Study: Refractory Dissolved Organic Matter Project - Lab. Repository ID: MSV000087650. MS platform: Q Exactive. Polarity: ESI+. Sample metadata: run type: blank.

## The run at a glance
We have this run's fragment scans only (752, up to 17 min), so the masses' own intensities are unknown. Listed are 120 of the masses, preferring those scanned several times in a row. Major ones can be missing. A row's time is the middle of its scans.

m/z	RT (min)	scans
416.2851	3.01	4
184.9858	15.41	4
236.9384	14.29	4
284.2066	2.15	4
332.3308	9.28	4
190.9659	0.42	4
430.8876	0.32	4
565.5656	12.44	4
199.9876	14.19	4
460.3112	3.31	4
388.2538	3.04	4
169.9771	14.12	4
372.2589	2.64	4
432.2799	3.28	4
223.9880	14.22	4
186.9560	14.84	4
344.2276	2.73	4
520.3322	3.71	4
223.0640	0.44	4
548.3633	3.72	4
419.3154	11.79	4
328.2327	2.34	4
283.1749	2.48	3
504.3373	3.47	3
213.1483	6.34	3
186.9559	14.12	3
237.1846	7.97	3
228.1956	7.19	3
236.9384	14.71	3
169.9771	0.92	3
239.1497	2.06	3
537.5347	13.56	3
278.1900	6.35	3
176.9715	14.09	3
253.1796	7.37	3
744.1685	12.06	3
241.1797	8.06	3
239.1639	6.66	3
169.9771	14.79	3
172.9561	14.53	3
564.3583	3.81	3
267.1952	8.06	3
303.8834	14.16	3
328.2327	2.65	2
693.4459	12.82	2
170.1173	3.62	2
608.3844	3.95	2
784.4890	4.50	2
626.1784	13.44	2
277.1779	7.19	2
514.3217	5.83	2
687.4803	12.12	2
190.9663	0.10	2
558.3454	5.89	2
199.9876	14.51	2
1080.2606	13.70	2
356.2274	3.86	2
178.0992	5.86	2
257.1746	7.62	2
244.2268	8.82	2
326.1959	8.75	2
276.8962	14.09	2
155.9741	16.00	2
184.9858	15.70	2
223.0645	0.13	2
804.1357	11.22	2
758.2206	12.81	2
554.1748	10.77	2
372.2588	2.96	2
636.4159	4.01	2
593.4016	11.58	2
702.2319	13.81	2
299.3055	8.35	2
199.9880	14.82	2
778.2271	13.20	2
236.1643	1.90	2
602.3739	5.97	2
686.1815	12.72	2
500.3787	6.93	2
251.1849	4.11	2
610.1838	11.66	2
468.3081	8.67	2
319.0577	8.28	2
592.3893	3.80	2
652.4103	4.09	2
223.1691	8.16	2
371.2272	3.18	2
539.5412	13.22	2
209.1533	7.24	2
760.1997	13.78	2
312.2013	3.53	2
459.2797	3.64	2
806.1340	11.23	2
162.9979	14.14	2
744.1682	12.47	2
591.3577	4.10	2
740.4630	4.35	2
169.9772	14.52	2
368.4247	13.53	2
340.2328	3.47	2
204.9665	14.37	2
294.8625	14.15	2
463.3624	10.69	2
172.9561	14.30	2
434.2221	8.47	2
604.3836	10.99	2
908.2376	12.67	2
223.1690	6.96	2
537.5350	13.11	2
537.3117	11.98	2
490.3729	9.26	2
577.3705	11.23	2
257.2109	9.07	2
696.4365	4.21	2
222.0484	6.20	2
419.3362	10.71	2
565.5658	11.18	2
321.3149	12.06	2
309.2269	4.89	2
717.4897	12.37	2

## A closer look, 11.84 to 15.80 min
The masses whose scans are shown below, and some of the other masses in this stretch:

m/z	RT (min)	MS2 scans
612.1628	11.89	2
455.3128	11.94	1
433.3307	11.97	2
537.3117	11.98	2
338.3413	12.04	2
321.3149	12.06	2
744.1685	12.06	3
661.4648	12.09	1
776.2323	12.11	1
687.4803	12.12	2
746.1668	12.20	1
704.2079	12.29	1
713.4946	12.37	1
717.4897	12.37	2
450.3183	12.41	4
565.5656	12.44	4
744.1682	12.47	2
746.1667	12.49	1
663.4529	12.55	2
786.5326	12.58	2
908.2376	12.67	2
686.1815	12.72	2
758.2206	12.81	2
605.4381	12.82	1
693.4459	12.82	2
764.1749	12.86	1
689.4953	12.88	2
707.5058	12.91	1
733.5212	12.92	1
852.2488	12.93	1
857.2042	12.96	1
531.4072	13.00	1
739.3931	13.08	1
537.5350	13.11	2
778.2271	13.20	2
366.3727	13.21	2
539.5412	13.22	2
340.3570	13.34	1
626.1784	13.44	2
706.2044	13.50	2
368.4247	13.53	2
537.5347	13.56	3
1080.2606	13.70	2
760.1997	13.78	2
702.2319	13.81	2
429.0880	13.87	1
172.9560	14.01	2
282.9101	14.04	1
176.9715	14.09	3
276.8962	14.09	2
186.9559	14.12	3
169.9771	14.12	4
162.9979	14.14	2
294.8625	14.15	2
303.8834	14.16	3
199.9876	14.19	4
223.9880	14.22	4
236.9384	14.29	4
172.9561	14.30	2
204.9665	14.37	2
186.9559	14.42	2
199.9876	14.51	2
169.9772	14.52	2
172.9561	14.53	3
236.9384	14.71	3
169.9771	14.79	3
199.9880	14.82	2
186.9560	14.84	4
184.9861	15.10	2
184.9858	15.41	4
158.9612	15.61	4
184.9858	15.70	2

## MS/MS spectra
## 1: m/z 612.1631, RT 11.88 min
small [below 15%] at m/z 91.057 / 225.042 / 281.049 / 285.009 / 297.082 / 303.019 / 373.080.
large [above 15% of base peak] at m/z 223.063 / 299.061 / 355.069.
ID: Reads as siloxane background ion. Estimated probability 0.95.

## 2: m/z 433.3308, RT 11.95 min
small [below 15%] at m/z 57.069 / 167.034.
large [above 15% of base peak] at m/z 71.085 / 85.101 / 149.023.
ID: Ion C27H45O4+, likely [M+H]+ of C27H44O4; structure open. Estimated probability 0.90. Likely class: Benzene and substituted derivatives.
Annotated peaks: 167.034 = C8H7O4+; 149.023 = C8H5O3+; 85.101 = C6H13+; 71.085 = C5H11+; 57.069 = C4H9+
Possible structures for C27H44O4 [M+H]+ (probability): CC(C)CCCCCCCOC(=O)c1ccccc1C(=O)OCCCCCCC(C)C 0.14; 2-O-decyl 1-O-nonyl benzene-1,2-dicarboxylate, CCCCCCCCCCOC(=O)c1ccccc1C(=O)OCCCCCCCCC 0.09; other 0.77

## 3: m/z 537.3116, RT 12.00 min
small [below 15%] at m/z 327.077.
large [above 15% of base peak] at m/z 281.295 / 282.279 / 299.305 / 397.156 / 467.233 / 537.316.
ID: Best ion formula, uncertain: C33H46O4P+. Some main peaks are unassigned, so the spectrum may be mixed.

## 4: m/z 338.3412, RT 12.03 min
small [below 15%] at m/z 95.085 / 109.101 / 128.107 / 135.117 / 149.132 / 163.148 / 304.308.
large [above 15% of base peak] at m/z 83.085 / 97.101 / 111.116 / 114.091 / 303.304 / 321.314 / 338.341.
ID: Ion C22H44NO+, likely [M+H]+ of C22H43NO; structure open. Estimated probability 0.99.
Annotated peaks: 338.341 = precursor; 321.314 = C22H41O+ (NH3 lost); 303.304 = C22H39+ (H2O + NH3 lost); 163.148 = C12H19+; 149.132 = C11H17+; 135.117 = C10H15+; 128.107 = C7H14NO+; 114.091 = C6H12NO+; 111.116 = C8H15+; 109.101 = C8H13+; 97.101 = C7H13+; 95.085 = C7H11+; 83.085 = C6H11+

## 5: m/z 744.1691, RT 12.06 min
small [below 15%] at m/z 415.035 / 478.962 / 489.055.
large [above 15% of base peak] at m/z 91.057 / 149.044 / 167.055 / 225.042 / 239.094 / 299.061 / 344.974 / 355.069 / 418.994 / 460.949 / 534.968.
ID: Reads as siloxane background ion. Estimated probability 0.95.

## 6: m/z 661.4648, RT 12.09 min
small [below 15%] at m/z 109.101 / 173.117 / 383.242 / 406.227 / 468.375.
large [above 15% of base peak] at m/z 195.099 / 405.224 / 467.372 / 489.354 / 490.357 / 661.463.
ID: Best ion formula, uncertain: C37H66NaO8+.
Annotated peaks: 661.463 = precursor; 489.354 = C28H50NaO5+; 467.372 = C28H51O5+; 405.224 = C21H34NaO6+; 383.242 = C21H35O6+; 195.099 = C9H16NaO3+; 173.117 = C9H17O3+; 109.101 = C8H13+

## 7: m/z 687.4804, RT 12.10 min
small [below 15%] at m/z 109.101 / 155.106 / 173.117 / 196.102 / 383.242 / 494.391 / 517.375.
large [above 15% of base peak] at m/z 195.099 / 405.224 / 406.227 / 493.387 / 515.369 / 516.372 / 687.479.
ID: Best ion formula, uncertain: C39H68NaO8+. Estimated probability 0.51.
Annotated peaks: 687.479 = precursor; 515.369 = C30H52NaO5+; 493.387 = C30H53O5+; 405.224 = C21H34NaO6+; 383.242 = C21H35O6+; 195.099 = C9H16NaO3+; 173.117 = C9H17O3+; 155.106 = C9H15O2+; 109.101 = C8H13+

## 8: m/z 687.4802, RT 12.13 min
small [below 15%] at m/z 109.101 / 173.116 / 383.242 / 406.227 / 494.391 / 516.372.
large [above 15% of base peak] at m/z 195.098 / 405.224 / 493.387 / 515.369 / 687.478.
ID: Best ion formula, uncertain: C39H68NaO8+.
Annotated peaks: 687.478 = precursor; 515.369 = C30H52NaO5+; 493.387 = C30H53O5+; 405.224 = C21H34NaO6+; 383.242 = C21H35O6+; 195.098 = C9H16NaO3+; 173.116 = C9H17O3+; 109.101 = C8H13+

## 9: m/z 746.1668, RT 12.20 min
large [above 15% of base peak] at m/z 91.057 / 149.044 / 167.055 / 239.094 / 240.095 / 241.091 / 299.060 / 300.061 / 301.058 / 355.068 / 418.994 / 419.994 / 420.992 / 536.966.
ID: Fragments with one fitting formula: 149.044 C5H9O5+.

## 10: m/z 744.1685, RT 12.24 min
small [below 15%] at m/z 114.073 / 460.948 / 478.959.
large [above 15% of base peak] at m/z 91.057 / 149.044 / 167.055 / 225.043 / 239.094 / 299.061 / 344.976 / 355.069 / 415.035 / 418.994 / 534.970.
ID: Reads as siloxane background ion. Estimated probability 0.95.

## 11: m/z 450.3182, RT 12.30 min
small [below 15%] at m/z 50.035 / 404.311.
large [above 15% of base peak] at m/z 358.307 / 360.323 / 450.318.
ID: Formula candidates: C24H45NNaO5+, score 0.16.

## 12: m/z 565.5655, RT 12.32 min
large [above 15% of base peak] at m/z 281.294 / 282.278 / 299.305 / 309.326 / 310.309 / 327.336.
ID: [M+H]+ of C36H72N2O2; probably N-[2-(hexadecanoylamino)ethyl]octadecanamide, CCCCCCCCCCCCCCCCCC(=O)NCCNC(=O)CCCCCCCCCCCCCCC or a near isomer. Estimated probability 0.73.
Annotated peaks: 327.336 = C20H43N2O+; 310.309 = C20H40NO+; 309.326 = C20H41N2+; 299.305 = C18H39N2O+; 282.278 = C18H36NO+; 281.294 = C18H37N2+

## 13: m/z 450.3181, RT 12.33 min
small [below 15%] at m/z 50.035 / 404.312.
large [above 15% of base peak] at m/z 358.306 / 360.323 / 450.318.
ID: Formula candidates: C24H45NNaO5+, score 0.16.

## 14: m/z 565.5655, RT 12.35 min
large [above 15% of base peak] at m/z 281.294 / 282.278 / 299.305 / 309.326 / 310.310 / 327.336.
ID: [M+H]+ of C36H72N2O2; probably N-[2-(hexadecanoylamino)ethyl]octadecanamide, CCCCCCCCCCCCCCCCCC(=O)NCCNC(=O)CCCCCCCCCCCCCCC or a near isomer. Estimated probability 0.73.
Annotated peaks: 327.336 = C20H43N2O+; 310.310 = C20H40NO+; 309.326 = C20H41N2+; 299.305 = C18H39N2O+; 282.278 = C18H36NO+; 281.294 = C18H37N2+

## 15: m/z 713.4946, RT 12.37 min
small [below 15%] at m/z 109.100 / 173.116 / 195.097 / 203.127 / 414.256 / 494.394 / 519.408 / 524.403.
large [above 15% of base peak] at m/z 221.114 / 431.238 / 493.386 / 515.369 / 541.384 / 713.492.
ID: Fragments with one fitting formula: 109.100 C8H13+.

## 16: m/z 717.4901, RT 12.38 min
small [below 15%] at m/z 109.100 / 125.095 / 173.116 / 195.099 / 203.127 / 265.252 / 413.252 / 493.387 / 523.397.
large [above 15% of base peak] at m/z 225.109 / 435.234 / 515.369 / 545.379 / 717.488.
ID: Fragments with one fitting formula: 125.095 C8H13O+, 109.100 C8H13+.

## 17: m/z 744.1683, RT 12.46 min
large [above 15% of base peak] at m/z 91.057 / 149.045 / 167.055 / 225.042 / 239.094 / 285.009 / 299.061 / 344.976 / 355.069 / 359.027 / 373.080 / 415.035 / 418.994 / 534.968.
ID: Reads as siloxane background ion. Estimated probability 0.95.

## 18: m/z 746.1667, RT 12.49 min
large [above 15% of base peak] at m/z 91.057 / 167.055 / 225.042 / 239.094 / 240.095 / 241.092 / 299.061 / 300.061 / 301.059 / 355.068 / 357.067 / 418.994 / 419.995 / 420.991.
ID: Unassigned.

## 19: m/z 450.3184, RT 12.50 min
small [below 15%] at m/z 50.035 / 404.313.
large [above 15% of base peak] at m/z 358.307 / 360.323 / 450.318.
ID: Formula candidates: C24H45NNaO5+, score 0.13.

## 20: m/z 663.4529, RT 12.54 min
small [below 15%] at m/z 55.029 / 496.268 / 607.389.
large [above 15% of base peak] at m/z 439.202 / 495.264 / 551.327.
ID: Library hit: Tris(2,4-di-tert-butylphenyl)phosphate; C42H63O4P; [M+H]+; CC(C)(C)c1ccc(OP(=O)(Oc2ccc(C(C)(C)C)cc2C(C)(C)C)Oc2ccc(C(C)(C)C)cc2C(C)(C)C)c(C(C)(C)C)c1.
Annotated peaks: 607.389 = C38H56O4P+ (C4H8 lost); 551.327 = C34H48O4P+; 495.264 = C30H40O4P+; 439.202 = C26H32O4P+

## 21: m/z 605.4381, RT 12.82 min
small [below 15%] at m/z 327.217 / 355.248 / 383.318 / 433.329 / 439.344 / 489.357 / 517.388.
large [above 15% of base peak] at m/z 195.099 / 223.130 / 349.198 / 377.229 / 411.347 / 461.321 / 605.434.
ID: No annotation.

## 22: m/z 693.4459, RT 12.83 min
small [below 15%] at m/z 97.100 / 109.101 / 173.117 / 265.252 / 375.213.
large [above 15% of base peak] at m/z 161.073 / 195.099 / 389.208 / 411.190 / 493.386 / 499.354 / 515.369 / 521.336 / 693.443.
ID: Formula candidates: C37H67NaO8P+, score 0.32. Fragments with one fitting formula: 173.117 C9H17O3+, 109.101 C8H13+.

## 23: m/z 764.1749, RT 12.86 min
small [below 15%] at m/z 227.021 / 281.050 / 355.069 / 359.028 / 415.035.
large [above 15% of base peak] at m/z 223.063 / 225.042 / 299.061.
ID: Reads as siloxane background ion. Estimated probability 0.95.

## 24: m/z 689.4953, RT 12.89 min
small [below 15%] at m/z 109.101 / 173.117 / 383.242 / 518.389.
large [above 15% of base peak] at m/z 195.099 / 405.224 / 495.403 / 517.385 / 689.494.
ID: Best ion formula, uncertain: C39H70NaO8+.
Annotated peaks: 689.494 = precursor; 517.385 = C30H54NaO5+; 495.403 = C30H55O5+; 405.224 = C21H34NaO6+; 383.242 = C21H35O6+; 195.099 = C9H16NaO3+; 173.117 = C9H17O3+; 109.101 = C8H13+

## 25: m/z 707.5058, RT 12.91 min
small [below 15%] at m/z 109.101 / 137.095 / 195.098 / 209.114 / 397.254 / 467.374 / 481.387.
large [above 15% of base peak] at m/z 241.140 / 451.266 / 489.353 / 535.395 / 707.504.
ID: Ion C39H72NaO9+, likely [M+Na]+ of C39H72O9; structure open. Estimated probability 0.83. Likely class: Glycerolipids.
Annotated peaks: 707.504 = precursor; 535.395 = C30H56NaO6+; 489.353 = C28H50NaO5+; 481.387 = C29H53O5+; 451.266 = C23H40NaO7+; 397.254 = C20H38NaO6+; 241.140 = C11H22NaO4+; 209.114 = C10H18NaO3+; 195.098 = C9H16NaO3+; 137.095 = C9H13O+; 109.101 = C8H13+

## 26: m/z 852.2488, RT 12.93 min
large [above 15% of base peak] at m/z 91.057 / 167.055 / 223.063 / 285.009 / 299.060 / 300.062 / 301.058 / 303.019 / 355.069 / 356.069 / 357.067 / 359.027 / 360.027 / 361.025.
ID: Reads as siloxane background ion. Estimated probability 0.95.

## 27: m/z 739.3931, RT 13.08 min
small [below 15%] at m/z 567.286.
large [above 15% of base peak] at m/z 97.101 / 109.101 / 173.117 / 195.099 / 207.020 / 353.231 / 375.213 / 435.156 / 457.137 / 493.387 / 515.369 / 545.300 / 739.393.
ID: Fragments with one fitting formula: 173.117 C9H17O3+, 109.101 C8H13+, 97.101 C7H13+.

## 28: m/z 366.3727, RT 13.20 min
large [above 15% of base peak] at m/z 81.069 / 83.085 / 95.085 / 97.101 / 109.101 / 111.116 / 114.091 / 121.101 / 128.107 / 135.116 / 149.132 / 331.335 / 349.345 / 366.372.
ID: Ion C24H48NO+, likely [M+H]+ of C24H47NO; structure open. Estimated probability 0.96.
Annotated peaks: 366.372 = precursor; 349.345 = C24H45O+ (NH3 lost); 331.335 = C24H43+ (H2O + NH3 lost); 149.132 = C11H17+; 135.116 = C10H15+; 128.107 = C7H14NO+; 121.101 = C9H13+; 114.091 = C6H12NO+; 111.116 = C8H15+; 109.101 = C8H13+; 97.101 = C7H13+; 95.085 = C7H11+; 83.085 = C6H11+; 81.069 = C6H9+

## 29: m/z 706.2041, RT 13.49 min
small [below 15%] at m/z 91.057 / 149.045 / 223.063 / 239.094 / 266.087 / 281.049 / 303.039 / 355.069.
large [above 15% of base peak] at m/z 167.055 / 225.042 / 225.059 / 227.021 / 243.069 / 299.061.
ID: Reads as siloxane background ion. Estimated probability 0.95.

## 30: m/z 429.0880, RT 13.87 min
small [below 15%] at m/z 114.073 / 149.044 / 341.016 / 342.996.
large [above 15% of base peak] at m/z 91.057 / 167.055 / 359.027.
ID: Reads as siloxane background ion. Estimated probability 0.95.

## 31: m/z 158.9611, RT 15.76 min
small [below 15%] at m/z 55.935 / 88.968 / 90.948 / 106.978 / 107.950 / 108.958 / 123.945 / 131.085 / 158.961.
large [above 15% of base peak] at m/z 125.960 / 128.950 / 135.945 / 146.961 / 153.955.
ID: Reads as inorganic or metal-containing ion. Estimated probability 0.80.

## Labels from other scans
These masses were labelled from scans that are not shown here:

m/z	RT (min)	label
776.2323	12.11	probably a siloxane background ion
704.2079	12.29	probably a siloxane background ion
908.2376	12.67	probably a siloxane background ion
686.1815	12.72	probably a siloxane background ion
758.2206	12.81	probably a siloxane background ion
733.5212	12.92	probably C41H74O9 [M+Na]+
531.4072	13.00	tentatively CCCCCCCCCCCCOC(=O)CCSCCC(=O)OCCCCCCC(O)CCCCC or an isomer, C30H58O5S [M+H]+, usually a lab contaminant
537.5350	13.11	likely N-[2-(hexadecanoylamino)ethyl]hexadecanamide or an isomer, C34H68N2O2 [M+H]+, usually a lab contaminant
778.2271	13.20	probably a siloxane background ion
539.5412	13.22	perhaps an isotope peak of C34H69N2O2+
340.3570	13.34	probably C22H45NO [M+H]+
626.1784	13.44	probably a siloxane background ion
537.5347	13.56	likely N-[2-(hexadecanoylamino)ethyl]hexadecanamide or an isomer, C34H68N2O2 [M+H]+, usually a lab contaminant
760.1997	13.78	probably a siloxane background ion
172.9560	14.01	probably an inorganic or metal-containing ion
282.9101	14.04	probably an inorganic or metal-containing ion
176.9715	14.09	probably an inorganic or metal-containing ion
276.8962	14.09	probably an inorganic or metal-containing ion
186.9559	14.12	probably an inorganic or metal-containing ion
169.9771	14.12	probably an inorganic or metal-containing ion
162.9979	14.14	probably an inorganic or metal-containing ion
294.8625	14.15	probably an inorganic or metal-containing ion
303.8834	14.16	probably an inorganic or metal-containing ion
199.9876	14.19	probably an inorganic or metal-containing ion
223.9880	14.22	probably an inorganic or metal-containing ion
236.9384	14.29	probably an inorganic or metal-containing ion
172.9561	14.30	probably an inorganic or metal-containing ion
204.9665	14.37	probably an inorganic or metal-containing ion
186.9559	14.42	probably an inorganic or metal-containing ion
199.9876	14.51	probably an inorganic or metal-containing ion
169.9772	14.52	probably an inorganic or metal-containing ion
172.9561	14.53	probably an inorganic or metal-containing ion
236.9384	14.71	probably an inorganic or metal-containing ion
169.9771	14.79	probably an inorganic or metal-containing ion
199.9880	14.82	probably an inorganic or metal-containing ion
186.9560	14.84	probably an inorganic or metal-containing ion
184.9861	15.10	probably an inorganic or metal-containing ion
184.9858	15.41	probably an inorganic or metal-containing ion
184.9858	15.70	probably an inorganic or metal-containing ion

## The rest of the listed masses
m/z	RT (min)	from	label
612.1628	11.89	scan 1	probably a siloxane background ion
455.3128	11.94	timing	probably [M+Na]+ of the molecule that gives 433.3307 (C27H44O4)
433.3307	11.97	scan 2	probably C27H44O4 [M+H]+
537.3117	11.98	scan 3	tentatively C33H46O4P+ (the spectrum may be mixed)
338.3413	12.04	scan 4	probably C22H43NO [M+H]+
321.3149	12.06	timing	probably [M+H-NH3]+ of the molecule that gives 338.3413 (C22H43NO)
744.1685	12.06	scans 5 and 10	probably a siloxane background ion
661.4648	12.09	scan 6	tentatively C37H66NaO8+
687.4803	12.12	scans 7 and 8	tentatively C39H68NaO8+
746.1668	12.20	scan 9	unassigned
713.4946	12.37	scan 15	unassigned
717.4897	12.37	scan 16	unassigned
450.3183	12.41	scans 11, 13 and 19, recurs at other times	unassigned (perhaps background, or a peak's tail)
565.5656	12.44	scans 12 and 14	likely N-[2-(hexadecanoylamino)ethyl]octadecanamide or an isomer, C36H72N2O2 [M+H]+, usually a lab contaminant
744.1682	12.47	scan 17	probably a siloxane background ion
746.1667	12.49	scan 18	unassigned
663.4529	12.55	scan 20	putatively Tris(2,4-di-tert-butylphenyl)phosphate, C42H63O4P [M+H]+, usually a lab contaminant
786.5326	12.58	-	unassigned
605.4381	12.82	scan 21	unassigned
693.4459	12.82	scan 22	unassigned
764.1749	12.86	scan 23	probably a siloxane background ion
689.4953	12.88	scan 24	tentatively C39H70NaO8+
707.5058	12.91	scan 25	probably C39H72O9 [M+Na]+
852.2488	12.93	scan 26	probably a siloxane background ion
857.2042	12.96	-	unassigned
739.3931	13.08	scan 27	unassigned
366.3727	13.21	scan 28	probably C24H47NO [M+H]+
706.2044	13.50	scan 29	probably a siloxane background ion
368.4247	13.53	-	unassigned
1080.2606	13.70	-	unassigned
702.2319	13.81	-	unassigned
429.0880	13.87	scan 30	probably a siloxane background ion
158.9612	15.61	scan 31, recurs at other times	probably an inorganic or metal-containing ion (perhaps background, or a peak's tail)

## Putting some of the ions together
- At 11.97 min, 2 masses probably come from one molecule, C27H44O4: 433.3307 [M+H]+ and 455.3128 [M+Na]+.
- At 12.04 min, 2 masses probably come from one molecule, C22H43NO: 338.3413 [M+H]+ and 321.3149 [M+H-NH3]+.